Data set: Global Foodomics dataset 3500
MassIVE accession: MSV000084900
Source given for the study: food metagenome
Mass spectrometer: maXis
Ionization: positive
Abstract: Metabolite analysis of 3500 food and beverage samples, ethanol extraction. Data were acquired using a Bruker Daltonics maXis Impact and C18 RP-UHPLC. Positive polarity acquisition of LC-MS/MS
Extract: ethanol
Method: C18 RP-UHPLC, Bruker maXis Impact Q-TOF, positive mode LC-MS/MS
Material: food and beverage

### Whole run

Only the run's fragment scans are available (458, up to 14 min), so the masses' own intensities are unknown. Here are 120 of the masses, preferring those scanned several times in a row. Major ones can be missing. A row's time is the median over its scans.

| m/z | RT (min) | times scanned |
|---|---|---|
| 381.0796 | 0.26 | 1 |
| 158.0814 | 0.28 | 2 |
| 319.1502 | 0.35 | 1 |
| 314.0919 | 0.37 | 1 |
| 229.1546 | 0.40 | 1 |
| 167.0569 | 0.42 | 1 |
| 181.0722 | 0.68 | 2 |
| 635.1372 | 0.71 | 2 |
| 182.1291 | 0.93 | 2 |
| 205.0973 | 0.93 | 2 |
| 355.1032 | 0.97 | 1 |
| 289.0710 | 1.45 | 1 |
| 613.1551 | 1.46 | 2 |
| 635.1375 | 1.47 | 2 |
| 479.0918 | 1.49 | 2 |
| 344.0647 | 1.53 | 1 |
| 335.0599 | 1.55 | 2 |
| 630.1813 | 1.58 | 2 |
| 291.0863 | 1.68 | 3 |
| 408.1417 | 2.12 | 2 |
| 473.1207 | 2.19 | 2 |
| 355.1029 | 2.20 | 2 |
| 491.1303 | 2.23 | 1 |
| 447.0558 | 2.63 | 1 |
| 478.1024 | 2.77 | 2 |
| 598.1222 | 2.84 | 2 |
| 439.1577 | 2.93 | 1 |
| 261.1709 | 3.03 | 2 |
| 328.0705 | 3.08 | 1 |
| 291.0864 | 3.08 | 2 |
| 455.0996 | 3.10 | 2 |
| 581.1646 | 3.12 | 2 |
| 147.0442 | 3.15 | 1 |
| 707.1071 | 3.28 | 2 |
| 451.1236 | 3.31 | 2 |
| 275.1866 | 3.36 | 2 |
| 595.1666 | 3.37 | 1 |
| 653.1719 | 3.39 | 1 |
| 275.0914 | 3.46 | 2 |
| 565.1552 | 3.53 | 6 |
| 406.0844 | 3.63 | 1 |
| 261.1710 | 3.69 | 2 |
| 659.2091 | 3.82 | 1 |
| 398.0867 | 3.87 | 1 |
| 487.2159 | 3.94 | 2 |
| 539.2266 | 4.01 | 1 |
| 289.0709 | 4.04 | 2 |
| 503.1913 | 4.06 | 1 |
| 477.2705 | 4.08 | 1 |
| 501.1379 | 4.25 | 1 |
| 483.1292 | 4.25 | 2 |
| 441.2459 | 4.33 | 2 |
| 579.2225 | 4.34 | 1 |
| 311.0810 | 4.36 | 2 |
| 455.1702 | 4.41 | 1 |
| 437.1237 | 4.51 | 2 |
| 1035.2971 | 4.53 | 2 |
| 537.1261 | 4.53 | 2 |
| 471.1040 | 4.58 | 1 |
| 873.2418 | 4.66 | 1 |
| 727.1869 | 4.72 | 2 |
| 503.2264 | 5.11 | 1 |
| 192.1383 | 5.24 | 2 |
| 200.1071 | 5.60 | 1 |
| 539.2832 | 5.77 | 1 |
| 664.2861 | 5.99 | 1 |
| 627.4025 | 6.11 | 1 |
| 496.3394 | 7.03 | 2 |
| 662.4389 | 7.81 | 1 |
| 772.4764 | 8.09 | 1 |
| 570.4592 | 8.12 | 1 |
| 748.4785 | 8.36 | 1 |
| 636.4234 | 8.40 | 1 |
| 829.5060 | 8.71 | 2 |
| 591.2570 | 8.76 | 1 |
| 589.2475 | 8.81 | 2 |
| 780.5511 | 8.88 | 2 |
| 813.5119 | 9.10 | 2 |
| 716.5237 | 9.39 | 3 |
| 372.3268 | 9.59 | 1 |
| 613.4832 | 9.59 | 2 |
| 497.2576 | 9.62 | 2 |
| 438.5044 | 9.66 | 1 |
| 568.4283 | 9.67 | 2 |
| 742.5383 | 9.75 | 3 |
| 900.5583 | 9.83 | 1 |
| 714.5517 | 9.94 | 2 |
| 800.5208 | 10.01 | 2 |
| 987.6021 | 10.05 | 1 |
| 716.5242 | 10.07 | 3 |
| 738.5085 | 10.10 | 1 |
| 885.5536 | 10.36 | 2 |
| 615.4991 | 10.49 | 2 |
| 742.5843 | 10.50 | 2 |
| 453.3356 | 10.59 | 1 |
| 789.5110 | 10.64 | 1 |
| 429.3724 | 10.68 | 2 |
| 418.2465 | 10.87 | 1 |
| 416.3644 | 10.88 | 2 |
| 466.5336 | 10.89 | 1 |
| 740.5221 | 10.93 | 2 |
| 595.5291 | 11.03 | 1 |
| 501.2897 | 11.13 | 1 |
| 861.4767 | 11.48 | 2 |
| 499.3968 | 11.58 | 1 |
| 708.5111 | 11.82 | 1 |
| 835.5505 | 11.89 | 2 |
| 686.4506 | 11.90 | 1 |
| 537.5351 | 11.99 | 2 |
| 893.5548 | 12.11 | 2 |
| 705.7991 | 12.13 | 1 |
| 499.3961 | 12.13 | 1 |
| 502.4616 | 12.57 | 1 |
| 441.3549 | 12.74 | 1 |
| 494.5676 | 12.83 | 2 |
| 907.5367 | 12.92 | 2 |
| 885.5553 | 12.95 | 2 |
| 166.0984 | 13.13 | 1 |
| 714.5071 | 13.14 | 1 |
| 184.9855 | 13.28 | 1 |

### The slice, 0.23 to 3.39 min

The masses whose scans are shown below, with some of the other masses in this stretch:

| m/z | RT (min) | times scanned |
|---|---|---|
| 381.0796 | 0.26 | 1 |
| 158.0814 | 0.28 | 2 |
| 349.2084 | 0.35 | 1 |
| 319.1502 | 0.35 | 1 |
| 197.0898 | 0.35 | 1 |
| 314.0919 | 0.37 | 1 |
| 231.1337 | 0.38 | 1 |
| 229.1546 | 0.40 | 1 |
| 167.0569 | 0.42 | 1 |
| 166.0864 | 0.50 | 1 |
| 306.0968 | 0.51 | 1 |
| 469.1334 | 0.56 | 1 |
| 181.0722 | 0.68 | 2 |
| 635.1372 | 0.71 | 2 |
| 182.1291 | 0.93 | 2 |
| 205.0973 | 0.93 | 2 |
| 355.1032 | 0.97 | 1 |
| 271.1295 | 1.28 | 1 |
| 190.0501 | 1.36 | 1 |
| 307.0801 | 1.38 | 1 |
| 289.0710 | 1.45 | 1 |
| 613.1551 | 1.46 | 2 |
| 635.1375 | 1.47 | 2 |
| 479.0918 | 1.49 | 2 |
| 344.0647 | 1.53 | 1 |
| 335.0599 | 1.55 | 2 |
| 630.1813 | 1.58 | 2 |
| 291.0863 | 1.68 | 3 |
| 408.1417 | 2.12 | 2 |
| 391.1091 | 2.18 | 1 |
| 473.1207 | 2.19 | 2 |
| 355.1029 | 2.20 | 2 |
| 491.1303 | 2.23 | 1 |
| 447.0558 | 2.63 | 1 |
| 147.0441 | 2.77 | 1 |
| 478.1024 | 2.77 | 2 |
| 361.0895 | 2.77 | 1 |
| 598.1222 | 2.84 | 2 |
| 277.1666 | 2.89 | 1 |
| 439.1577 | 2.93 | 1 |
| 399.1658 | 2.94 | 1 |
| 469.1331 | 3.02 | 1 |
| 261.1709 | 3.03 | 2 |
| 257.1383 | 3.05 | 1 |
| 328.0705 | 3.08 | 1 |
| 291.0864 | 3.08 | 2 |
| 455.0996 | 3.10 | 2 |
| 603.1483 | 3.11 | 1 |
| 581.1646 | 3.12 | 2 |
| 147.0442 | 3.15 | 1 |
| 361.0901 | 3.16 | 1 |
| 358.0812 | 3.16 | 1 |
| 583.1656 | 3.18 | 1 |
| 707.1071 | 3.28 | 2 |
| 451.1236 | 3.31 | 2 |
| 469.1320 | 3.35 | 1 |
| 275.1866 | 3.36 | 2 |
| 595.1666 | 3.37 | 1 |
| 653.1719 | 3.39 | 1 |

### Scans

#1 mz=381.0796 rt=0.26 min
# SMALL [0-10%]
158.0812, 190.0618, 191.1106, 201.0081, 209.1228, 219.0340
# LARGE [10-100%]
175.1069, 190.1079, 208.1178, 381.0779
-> Tentative composition C15H18NaO10+. This scan alone may not settle the call. Some main peaks are unassigned, so the spectrum may be mixed.

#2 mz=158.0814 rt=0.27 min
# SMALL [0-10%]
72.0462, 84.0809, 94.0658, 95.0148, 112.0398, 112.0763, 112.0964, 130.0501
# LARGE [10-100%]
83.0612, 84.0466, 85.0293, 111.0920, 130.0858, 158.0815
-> Composition C7H12NO3+; not identified further. Some main peaks are unassigned, so the spectrum may be mixed.

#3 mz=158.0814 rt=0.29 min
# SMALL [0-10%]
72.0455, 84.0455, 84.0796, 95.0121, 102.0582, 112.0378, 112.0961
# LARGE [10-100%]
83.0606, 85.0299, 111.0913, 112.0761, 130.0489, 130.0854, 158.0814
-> Tentative composition C7H12NO3+. Another ion of the same compound would help confirm this.

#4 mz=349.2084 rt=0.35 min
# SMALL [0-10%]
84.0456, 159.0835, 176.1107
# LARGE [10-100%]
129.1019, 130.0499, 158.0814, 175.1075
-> Composition C14H29N4O6+; not identified further. Confidence 1.00. Class: Carboxylic acids and derivatives.
Annotated peaks: 129.1019 = C6H13N2O+; 130.0499 = C5H8NO3+; 158.0814 = C7H12NO3+ loss of C7H17N3O3; 175.1075 = C7H15N2O3+ loss of C7H14N2O3

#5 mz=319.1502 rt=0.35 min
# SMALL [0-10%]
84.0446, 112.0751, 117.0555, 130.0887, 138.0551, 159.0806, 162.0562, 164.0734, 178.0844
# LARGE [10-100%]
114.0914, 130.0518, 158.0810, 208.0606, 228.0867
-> Tentative composition C13H23N2O7+. Confidence 0.69.
Annotated peaks: 84.0446 = C4H6NO+; 112.0751 = C6H10NO+; 114.0914 = C6H12NO+; 117.0555 = C5H9O3+; 130.0518 = C8H6N2+•; 138.0551 = C7H8NO2+ loss of C6H15NO5; 158.0810 = C7H12NO3+ loss of C6H11NO4; 159.0806 = C11H11O+; 208.0606 = C10H10NO4+; 228.0867 = C10H14NO5+ loss of C3H9NO2

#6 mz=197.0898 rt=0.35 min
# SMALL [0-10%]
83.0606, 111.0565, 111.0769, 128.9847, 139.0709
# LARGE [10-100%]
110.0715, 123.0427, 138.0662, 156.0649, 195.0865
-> Likely Theanine, CCNC(=O)CCC(N)C(=O)O (C7H14N2O3, [M+Na]+). Confidence 0.81. Class: Carboxylic acids and derivatives. Another ion of the same compound would help confirm this.
Annotated peaks: 83.0606 = C4H7N2+ loss of C3H7NaO3; 123.0427 = C5H8NaO2+ loss of C2H6N2O; 156.0649 = C7H10NO3+

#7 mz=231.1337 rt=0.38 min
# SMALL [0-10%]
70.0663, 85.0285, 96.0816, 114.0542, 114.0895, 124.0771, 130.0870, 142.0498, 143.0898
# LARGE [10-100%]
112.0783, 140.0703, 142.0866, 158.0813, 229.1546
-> Tentative composition C10H19N2O4+. Confidence 0.89.
Annotated peaks: 96.0816 = C6H10N+ loss of C4H9NO4; 114.0542 = C5H8NO2+ loss of C5H11NO2; 140.0703 = C7H10NO2+ loss of C3H9NO2; 142.0866 = C7H12NO2+ loss of C3H7NO2; 158.0813 = C7H12NO3+ loss of C3H7NO

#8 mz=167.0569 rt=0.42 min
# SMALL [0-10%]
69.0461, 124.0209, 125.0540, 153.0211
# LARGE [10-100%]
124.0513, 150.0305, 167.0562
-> C6H7N4O2+; most likely C6H6N4O2 as [M+H]+. No structure assigned. Confidence 0.97.
Chance of each structure for C6H6N4O2 [M+H]+: 7-methylxanthine, Cn1cnc2nc(O)nc(O)c21 0.12; Cn1c(O)nc(O)c2ncnc1-2 (in silico) 0.05; other 0.83
Annotated peaks: 124.0513 = C5H6N3O+ loss of HNCO; 150.0305 = C6H4N3O2+ loss of NH3; 167.0562 = C6H7N4O2+ precursor

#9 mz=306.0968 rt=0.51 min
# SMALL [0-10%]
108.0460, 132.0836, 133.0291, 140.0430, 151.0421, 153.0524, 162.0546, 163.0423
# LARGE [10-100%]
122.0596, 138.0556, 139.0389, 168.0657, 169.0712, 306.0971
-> C15H16NO6+; most likely C15H15NO6 as [M+H]+. No structure assigned. Confidence 0.95.
Chance of each structure for C15H15NO6 [M+H]+: Nc1c(O)cc(C2Oc3cc(O)cc(O)c3CC2O)cc1O 0.15; Nc1cc(C2Oc3cc(O)cc(O)c3CC2O)cc(O)c1O (in silico) 0.04; other 0.81
Annotated peaks: 122.0596 = C7H8NO+ loss of C8H8O5; 138.0556 = C7H8NO2+ loss of C8H8O4; 139.0389 = C7H7O3+ loss of C8H9NO3; 162.0546 = C9H8NO2+ loss of C6H8O4; 168.0657 = C8H10NO3+ loss of C7H6O3; 306.0971 = C15H16NO6+ precursor

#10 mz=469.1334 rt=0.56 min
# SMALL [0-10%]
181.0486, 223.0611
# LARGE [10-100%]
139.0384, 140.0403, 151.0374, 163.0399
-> Composition C21H25O12+; not identified further. Confidence 0.99.
Annotated peaks: 139.0384 = C7H7O3+; 163.0399 = C9H7O3+; 223.0611 = C11H11O5+

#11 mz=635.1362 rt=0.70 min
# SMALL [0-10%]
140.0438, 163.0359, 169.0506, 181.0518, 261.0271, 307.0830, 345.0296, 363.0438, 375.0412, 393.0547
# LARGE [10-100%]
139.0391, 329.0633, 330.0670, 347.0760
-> Composition C30H28NaO14+; not identified further. Confidence 1.00.
Annotated peaks: 139.0391 = C7H7O3+; 329.0633 = C15H14NaO7+; 347.0760 = C17H15O8+

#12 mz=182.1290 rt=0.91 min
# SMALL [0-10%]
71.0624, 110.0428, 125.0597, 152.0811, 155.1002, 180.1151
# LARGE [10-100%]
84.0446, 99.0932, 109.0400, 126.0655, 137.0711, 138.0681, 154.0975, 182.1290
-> Tentatively 2-(diethylamino)-4-methyl-1H-pyrimidin-6-one, CCN(CC)c1nc(C)cc(=O)[nH]1 (C9H15N3O, [M+H]+). Confidence 0.50.
Chance of each structure for C9H15N3O [M+H]+: 2-(diethylamino)-4-methyl-1H-pyrimidin-6-one, CCN(CC)c1nc(C)cc(=O)[nH]1 0.50; other 0.50
Annotated peaks: 84.0446 = C4H6NO+ loss of C5H10N2; 109.0400 = C5H5N2O+ loss of C4H11N; 126.0655 = C5H8N3O+ loss of C4H8; 137.0711 = C7H9N2O+ loss of C2H7N; 152.0811 = C7H10N3O+ loss of C2H6; 154.0975 = C7H12N3O+ loss of C2H4; 182.1290 = C9H16N3O+ precursor

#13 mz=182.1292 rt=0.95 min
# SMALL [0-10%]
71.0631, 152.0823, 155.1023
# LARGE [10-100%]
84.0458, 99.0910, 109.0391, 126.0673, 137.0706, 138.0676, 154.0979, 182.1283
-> Tentatively 2-(diethylamino)-4-methyl-1H-pyrimidin-6-one, CCN(CC)c1nc(C)cc(=O)[nH]1 (C9H15N3O, [M+H]+). Confidence 0.51.
Chance of each structure for C9H15N3O [M+H]+: 2-(diethylamino)-4-methyl-1H-pyrimidin-6-one, CCN(CC)c1nc(C)cc(=O)[nH]1 0.51; other 0.49
Annotated peaks: 99.0910 = C5H11N2+ loss of C4H5NO; 109.0391 = C5H5N2O+ loss of C4H11N; 126.0673 = C5H8N3O+ loss of C4H8; 137.0706 = C7H9N2O+ loss of C2H7N; 152.0823 = C7H10N3O+ loss of C2H6; 154.0979 = C7H12N3O+ loss of C2H4; 182.1283 = C9H16N3O+ precursor

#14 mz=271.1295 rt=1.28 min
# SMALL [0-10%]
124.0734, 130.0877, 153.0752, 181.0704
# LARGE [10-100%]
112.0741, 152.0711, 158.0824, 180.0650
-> C12H19N2O5+; most likely C12H18N2O5 as [M+H]+. No structure assigned. Confidence 0.85. Class: Carboxylic acids and derivatives.
Chance of each structure for C12H18N2O5 [M+H]+: C#CCC(NC(=O)CCC(NCC)C(=O)O)C(=O)O (in silico) 0.13; C#CCC(NC(=O)CCC(C(=O)O)N(C)C)C(=O)O (in silico) 0.05; other 0.82
Annotated peaks: 152.0711 = C8H10NO2+ loss of C4H9NO3; 180.0650 = C9H10NO3+ loss of C3H9NO2

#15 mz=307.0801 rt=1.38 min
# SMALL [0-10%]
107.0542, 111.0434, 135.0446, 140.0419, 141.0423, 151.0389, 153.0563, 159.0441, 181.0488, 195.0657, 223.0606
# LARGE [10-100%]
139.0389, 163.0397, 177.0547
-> Level 2: Epigallocatechin | C15H14O7 | [M+H]+ | Oc1cc(O)c2c(c1)OC(c1cc(O)c(O)c(O)c1)C(O)C2.
Annotated peaks: 111.0434 = C6H7O2+ loss of C9H8O5; 135.0446 = C8H7O2+ loss of C7H8O5; 139.0389 = C7H7O3+ loss of C8H8O4; 151.0389 = C8H7O3+ loss of C7H8O4; 159.0441 = C10H7O2+ loss of C5H8O5; 163.0397 = C9H7O3+ loss of C6H8O4; 177.0547 = C10H9O3+ loss of C5H6O4; 181.0488 = C9H9O4+ loss of C6H6O3; 195.0657 = C10H11O4+ loss of C5H4O3; 223.0606 = C11H11O5+ loss of C4H4O2

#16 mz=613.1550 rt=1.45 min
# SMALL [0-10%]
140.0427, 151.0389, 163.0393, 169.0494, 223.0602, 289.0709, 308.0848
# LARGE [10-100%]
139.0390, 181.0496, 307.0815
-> Elutes with scan 15, and together they fit one molecule, C15H14O7, as [M+H]+ there and [2M+H]+ here. So this ion is probably C30H29O14+.
Annotated peaks: 139.0390 = C7H7O3+; 151.0389 = C8H7O3+; 163.0393 = C9H7O3+; 169.0494 = C8H9O4+; 181.0496 = C9H9O4+; 289.0709 = C15H13O6+; 307.0815 = C15H15O7+

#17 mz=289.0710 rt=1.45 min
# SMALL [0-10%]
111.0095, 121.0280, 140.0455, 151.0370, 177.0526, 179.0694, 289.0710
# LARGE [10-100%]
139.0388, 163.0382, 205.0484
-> Composition C15H13O6+; not identified further. This scan alone may not settle the call. Confidence 0.98.
Annotated peaks: 121.0280 = C7H5O2+ loss of C8H8O4; 139.0388 = C7H7O3+ loss of C8H6O3; 163.0382 = C9H7O3+ loss of C6H6O3; 289.0710 = C15H13O6+ precursor

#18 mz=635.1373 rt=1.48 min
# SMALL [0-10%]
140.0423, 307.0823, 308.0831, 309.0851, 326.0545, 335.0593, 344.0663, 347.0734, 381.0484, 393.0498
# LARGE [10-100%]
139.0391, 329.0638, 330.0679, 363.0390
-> Composition C30H28NaO14+; not identified further. Confidence 1.00. Class: Flavonoids.
Annotated peaks: 139.0391 = C7H7O3+; 307.0823 = C15H15O7+; 329.0638 = C15H14NaO7+; 335.0593 = C10H16NaO11+; 347.0734 = C15H16NaO8+

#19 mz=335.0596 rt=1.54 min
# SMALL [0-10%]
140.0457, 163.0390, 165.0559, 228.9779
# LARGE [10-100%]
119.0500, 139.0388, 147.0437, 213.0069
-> By mass alone: 140.0457 C5H6N3O2+, 139.0388 C7H7O3+. Formula: undetermined. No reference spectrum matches.

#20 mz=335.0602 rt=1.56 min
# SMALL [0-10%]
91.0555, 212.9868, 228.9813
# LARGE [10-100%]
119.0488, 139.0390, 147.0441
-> By mass alone: 139.0390 C7H7O3+. Tentative formulas, best first: C16H13ClFN2O3+ 0.09. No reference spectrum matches.

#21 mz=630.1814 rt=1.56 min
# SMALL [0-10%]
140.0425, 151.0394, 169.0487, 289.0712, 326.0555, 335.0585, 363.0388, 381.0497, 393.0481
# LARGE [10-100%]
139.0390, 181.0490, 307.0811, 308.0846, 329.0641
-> Composition C30H32NO14+; not identified further. Confidence 0.94.
Annotated peaks: 139.0390 = C7H7O3+; 151.0394 = C8H7O3+; 181.0490 = C9H9O4+; 289.0712 = C15H13O6+; 307.0811 = C15H15O7+

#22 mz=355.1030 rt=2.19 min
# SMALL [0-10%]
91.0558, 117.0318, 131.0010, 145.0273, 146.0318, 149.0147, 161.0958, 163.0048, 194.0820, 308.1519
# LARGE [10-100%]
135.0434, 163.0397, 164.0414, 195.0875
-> Tentative composition C16H19O9+. Another ion of the same compound would help confirm this. Confidence 0.79.
Annotated peaks: 135.0434 = C8H7O2+; 163.0397 = C9H7O3+ loss of C7H12O6

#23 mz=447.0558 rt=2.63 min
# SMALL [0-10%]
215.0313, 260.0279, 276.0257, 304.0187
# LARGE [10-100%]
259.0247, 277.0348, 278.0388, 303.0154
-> Composition C20H15O12+; not identified further. Confidence 0.91.
Annotated peaks: 259.0247 = C13H7O6+ loss of C7H8O6; 277.0348 = C13H9O7+ loss of C7H6O5

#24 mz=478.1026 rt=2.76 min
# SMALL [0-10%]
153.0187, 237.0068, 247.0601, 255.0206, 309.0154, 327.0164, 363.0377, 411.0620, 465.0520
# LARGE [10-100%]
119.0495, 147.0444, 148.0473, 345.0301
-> Formula: undetermined. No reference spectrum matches.

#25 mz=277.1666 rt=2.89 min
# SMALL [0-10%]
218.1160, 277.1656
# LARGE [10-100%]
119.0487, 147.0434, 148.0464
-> Coumaroyl agmatine, NC(N)=NCCCCNC(=O)C=Cc1ccc(O)cc1 or a close isomer (C14H20N4O2, [M+H]+). Confidence 1.00. Class: Cinnamic acids and derivatives.
Chance of each structure for C14H20N4O2 [M+H]+: Coumaroyl agmatine, NC(N)=NCCCCNC(=O)C=Cc1ccc(O)cc1 0.41; other 0.59
Annotated peaks: 119.0487 = C8H7O+ loss of C6H14N4O; 147.0434 = C9H7O2+ loss of C5H14N4; 277.1656 = C14H21N4O2+ precursor

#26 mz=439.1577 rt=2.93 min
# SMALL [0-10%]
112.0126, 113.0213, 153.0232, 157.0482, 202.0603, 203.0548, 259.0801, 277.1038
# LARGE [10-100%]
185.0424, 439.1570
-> C19H28NaO10+; most likely C19H28O10 as [M+Na]+. No structure assigned. Confidence 0.95.
Chance of each structure for C19H28O10 [M+Na]+: COc1cc(C=CCO)ccc1OC(CO)COC1OC(CO)C(O)C(O)C1O 0.32; other 0.68
Annotated peaks: 113.0213 = C3H6NaO3+; 157.0482 = C5H10NaO4+; 185.0424 = C6H10NaO5+; 202.0603 = C10H11NaO3+•; 203.0548 = C8H11O6+; 259.0801 = C9H16NaO7+ loss of C10H12O3; 439.1570 = C19H28NaO10+ precursor

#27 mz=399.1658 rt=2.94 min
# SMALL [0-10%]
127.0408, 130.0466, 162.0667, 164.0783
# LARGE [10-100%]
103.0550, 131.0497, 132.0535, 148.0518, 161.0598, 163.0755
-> C19H27O9+; most likely C19H26O9 as [M+H]+. No structure assigned. Confidence 0.93.
Annotated peaks: 103.0550 = C8H7+; 131.0497 = C9H7O+; 148.0518 = C9H8O2+•; 161.0598 = C10H9O2+; 163.0755 = C10H11O2+

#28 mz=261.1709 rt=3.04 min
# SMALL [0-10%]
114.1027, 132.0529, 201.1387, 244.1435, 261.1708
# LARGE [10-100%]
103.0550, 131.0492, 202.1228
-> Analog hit: Coumaroyl agmatine | NC(N)=NCCCCNC(=O)C=Cc1ccc(O)cc1 | [M+H]+ | delta -15.9949 | -O. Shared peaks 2, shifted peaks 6. Likely C14H20N4O, observed as [M+H]+. Reads as one oxygen fewer (a deoxy form).
Annotated peaks: 103.0550 = C8H7+ loss of C6H14N4O; 114.1027 = C5H12N3+ loss of C9H9NO; 131.0492 = C9H7O+ loss of C5H14N4; 201.1387 = C13H17N2+ loss of CH4N2O; 202.1228 = C13H16NO+ loss of CH5N3; 261.1708 = C14H21N4O+ precursor

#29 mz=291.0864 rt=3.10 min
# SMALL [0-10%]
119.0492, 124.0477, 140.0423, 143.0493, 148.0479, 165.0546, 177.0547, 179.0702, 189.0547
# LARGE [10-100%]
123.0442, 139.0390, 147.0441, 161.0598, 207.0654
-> [M+H]+, C15H14O6, Oc1cc(O)c2c(c1)OC(c1ccc(O)c(O)c1)C(O)C2, epicatechin [level 2] Could also be 3`,4,4`,5,7-Pentahydroxyflavan (Oc1cc(O)c2c(c1)OC(c1ccc(O)c(O)c1)CC2O). Belongs to Phenylpropanoids and polyketides > Flavonoids.
Annotated peaks: 119.0492 = C8H7O+ loss of C7H8O5; 123.0442 = C7H7O2+ loss of C8H8O4; 139.0390 = C7H7O3+ loss of C8H8O3; 143.0493 = C10H7O+ loss of C5H8O5; 147.0441 = C9H7O2+ loss of C6H8O4; 161.0598 = C10H9O2+ loss of C5H6O4; 165.0546 = C9H9O3+ loss of C6H6O3; 177.0547 = C10H9O3+ loss of C5H6O3; 179.0702 = C10H11O3+ loss of C5H4O3; 189.0547 = C11H9O3+ loss of C4H6O3; 207.0654 = C11H11O4+ loss of C4H4O2

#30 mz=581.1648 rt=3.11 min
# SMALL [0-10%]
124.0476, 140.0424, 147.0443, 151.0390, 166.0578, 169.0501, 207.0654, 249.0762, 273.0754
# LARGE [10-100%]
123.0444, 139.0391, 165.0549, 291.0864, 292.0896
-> Comes out with scan 29, and together they fit one molecule, C15H14O6, as [M+H]+ there and [2M+H]+ here. That would make the ion C30H29O12+.
Annotated peaks: 123.0444 = C7H7O2+; 139.0391 = C7H7O3+; 147.0443 = C9H7O2+; 165.0549 = C9H9O3+; 207.0654 = C11H11O4+; 291.0864 = C15H15O6+

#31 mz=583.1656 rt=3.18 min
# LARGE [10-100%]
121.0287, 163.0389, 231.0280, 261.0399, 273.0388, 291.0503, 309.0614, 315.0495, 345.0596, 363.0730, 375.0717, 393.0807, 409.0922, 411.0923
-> C26H31O15+; most likely C26H30O15 as [M+H]+. No structure assigned. Confidence 0.96.
Chance of each structure for C26H30O15 [M+H]+: O=C(CC(=O)c1c(O)c(C2OCC(O)C(O)C2O)c(O)c(C2OC(CO)C(O)C(O)C2O)c1O)c1ccc(O)cc1 0.12; other 0.88
Annotated peaks: 121.0287 = C7H5O2+; 163.0389 = C9H7O3+; 261.0399 = C13H9O6+; 273.0388 = C14H9O6+; 291.0503 = C14H11O7+; 309.0614 = C14H13O8+; 315.0495 = C16H11O7+; 345.0596 = C17H13O8+; 375.0717 = C18H15O9+; 393.0807 = C18H17O10+ loss of C8H14O5; 411.0923 = C18H19O11+ loss of C8H12O4

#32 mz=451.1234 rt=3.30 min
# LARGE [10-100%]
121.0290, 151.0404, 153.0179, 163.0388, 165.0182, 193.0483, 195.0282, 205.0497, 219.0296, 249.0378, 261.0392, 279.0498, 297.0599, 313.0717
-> Tentatively 6C-glucosyl-2-hydroxynaringenin, O=C(CC(=O)c1c(O)cc(O)c(C2OC(CO)C(O)C(O)C2O)c1O)c1ccc(O)cc1 (C21H22O11, [M+H]+). Confidence 0.56.
Chance of each structure for C21H22O11 [M+H]+: 6C-glucosyl-2-hydroxynaringenin, O=C(CC(=O)c1c(O)cc(O)c(C2OC(CO)C(O)C(O)C2O)c1O)c1ccc(O)cc1 0.56; O=C1CC(O)(c2ccc(O)cc2)Oc2c1c(O)cc(O)c2C1OC(CO)C(O)C(O)C1O 0.05; other 0.39
Annotated peaks: 121.0290 = C7H5O2+; 153.0179 = C7H5O4+; 163.0388 = C9H7O3+; 165.0182 = C8H5O4+; 195.0282 = C9H7O5+; 205.0497 = C11H9O4+; 219.0296 = C11H7O5+; 261.0392 = C13H9O6+ loss of C8H14O5; 279.0498 = C13H11O7+ loss of C8H12O4; 297.0599 = C13H13O8+ loss of C8H10O3; 313.0717 = C17H13O6+ loss of C4H10O5

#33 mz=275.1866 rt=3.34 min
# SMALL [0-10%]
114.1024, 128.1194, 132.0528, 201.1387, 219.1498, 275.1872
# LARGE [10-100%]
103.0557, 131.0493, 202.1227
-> C15H23N4O+; most likely C15H22N4O as [M+H]+. No structure assigned. Confidence 0.97. Class: Cinnamic acids and derivatives.
Chance of each structure for C15H22N4O [M+H]+: CNC(=N)NCCCCNC(=O)C=Cc1ccccc1 (in silico) 0.18; other 0.82
Annotated peaks: 131.0493 = C9H7O+ loss of C6H16N4; 202.1227 = C13H16NO+ loss of C2H7N3; 275.1872 = C15H23N4O+ precursor

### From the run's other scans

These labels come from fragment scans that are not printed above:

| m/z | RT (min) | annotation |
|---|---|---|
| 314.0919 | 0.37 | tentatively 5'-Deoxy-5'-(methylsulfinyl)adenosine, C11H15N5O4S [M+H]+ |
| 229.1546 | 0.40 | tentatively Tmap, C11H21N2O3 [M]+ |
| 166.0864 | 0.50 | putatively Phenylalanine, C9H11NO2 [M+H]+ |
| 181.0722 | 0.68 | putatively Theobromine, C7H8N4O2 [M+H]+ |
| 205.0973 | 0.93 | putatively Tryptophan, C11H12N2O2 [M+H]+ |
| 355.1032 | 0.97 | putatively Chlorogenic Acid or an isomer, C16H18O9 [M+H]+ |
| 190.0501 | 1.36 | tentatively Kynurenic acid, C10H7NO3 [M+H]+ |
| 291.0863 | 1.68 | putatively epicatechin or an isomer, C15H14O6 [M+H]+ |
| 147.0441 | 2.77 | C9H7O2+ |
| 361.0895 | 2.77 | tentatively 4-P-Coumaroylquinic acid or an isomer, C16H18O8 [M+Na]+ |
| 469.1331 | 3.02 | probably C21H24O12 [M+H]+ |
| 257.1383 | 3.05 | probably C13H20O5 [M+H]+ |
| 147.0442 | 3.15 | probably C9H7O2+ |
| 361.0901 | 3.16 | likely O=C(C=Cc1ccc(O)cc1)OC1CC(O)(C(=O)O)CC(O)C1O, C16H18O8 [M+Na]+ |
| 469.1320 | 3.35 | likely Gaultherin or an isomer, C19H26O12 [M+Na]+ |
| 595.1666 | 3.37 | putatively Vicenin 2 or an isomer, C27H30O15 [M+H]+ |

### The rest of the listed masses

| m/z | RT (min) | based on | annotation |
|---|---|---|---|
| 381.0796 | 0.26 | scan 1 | tentatively C15H18NaO10+ (the spectrum may be mixed) |
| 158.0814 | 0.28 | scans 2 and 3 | probably C7H12NO3+ (the spectrum may be mixed) |
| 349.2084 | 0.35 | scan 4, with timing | probably [2M+H]+ of the molecule that gives 197.0898 (likely Theanine) |
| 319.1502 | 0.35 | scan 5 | tentatively C13H23N2O7+ |
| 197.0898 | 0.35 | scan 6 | likely Theanine, C7H14N2O3 [M+Na]+ |
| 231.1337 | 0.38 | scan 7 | tentatively C10H19N2O4+ |
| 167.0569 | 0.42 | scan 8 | probably C6H6N4O2 [M+H]+ |
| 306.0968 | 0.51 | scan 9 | probably C15H15NO6 [M+H]+ |
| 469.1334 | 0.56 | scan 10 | C21H25O12+ |
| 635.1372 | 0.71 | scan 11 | C30H28NaO14+ |
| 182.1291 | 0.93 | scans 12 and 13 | tentatively 2-(diethylamino)-4-methyl-1H-pyrimidin-6-one, C9H15N3O [M+H]+ |
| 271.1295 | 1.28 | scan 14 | probably C12H18N2O5 [M+H]+ |
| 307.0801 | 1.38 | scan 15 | putatively Epigallocatechin, C15H14O7 [M+H]+ |
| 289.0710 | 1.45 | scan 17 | probably C15H13O6+ |
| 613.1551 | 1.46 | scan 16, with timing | probably [2M+H]+ of the molecule that gives 307.0801 (putatively Epigallocatechin) |
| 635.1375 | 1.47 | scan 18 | C30H28NaO14+ |
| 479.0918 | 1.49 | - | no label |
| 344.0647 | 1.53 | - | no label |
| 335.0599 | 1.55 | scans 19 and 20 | no label |
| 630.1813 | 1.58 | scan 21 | C30H32NO14+ |
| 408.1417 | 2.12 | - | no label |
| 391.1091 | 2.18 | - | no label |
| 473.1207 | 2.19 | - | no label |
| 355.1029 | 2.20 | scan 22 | tentatively C16H19O9+ |
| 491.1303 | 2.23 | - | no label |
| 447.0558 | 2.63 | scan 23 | C20H15O12+ |
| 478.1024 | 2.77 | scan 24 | no label |
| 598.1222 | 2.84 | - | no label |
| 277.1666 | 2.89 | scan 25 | Coumaroyl agmatine or an isomer, C14H20N4O2 [M+H]+ |
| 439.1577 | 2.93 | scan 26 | probably C19H28O10 [M+Na]+ |
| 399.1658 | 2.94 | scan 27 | probably C19H26O9 [M+H]+ |
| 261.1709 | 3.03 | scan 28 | probably C14H20N4O [M+H]+ |
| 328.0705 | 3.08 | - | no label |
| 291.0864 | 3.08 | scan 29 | putatively epicatechin or an isomer, C15H14O6 [M+H]+ |
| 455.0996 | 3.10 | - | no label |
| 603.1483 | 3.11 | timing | probably [2M+Na]+ of the molecule that gives 291.0864 (putatively epicatechin or an isomer) |
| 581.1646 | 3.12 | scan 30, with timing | probably [2M+H]+ of the molecule that gives 291.0864 (putatively epicatechin or an isomer) |
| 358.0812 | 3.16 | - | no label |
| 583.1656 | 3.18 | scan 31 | probably C26H30O15 [M+H]+ |
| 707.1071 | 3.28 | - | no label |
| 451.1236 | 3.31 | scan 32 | tentatively 6C-glucosyl-2-hydroxynaringenin, C21H22O11 [M+H]+ |
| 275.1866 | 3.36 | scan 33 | probably C15H22N4O [M+H]+ |
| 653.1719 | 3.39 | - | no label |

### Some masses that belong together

- At 0.35 min, 2 masses probably come from one molecule, likely Theanine (C7H14N2O3): 197.0898 [M+Na]+ and 349.2084 [2M+H]+.
- At 1.38 min, 2 masses probably come from one molecule, putatively Epigallocatechin (C15H14O7): 307.0801 [M+H]+ and 613.1551 [2M+H]+.
- At 3.08 min, 3 masses probably come from one molecule, putatively epicatechin or an isomer (C15H14O6): 291.0864 [M+H]+, 581.1646 [2M+H]+ and 603.1483 [2M+Na]+.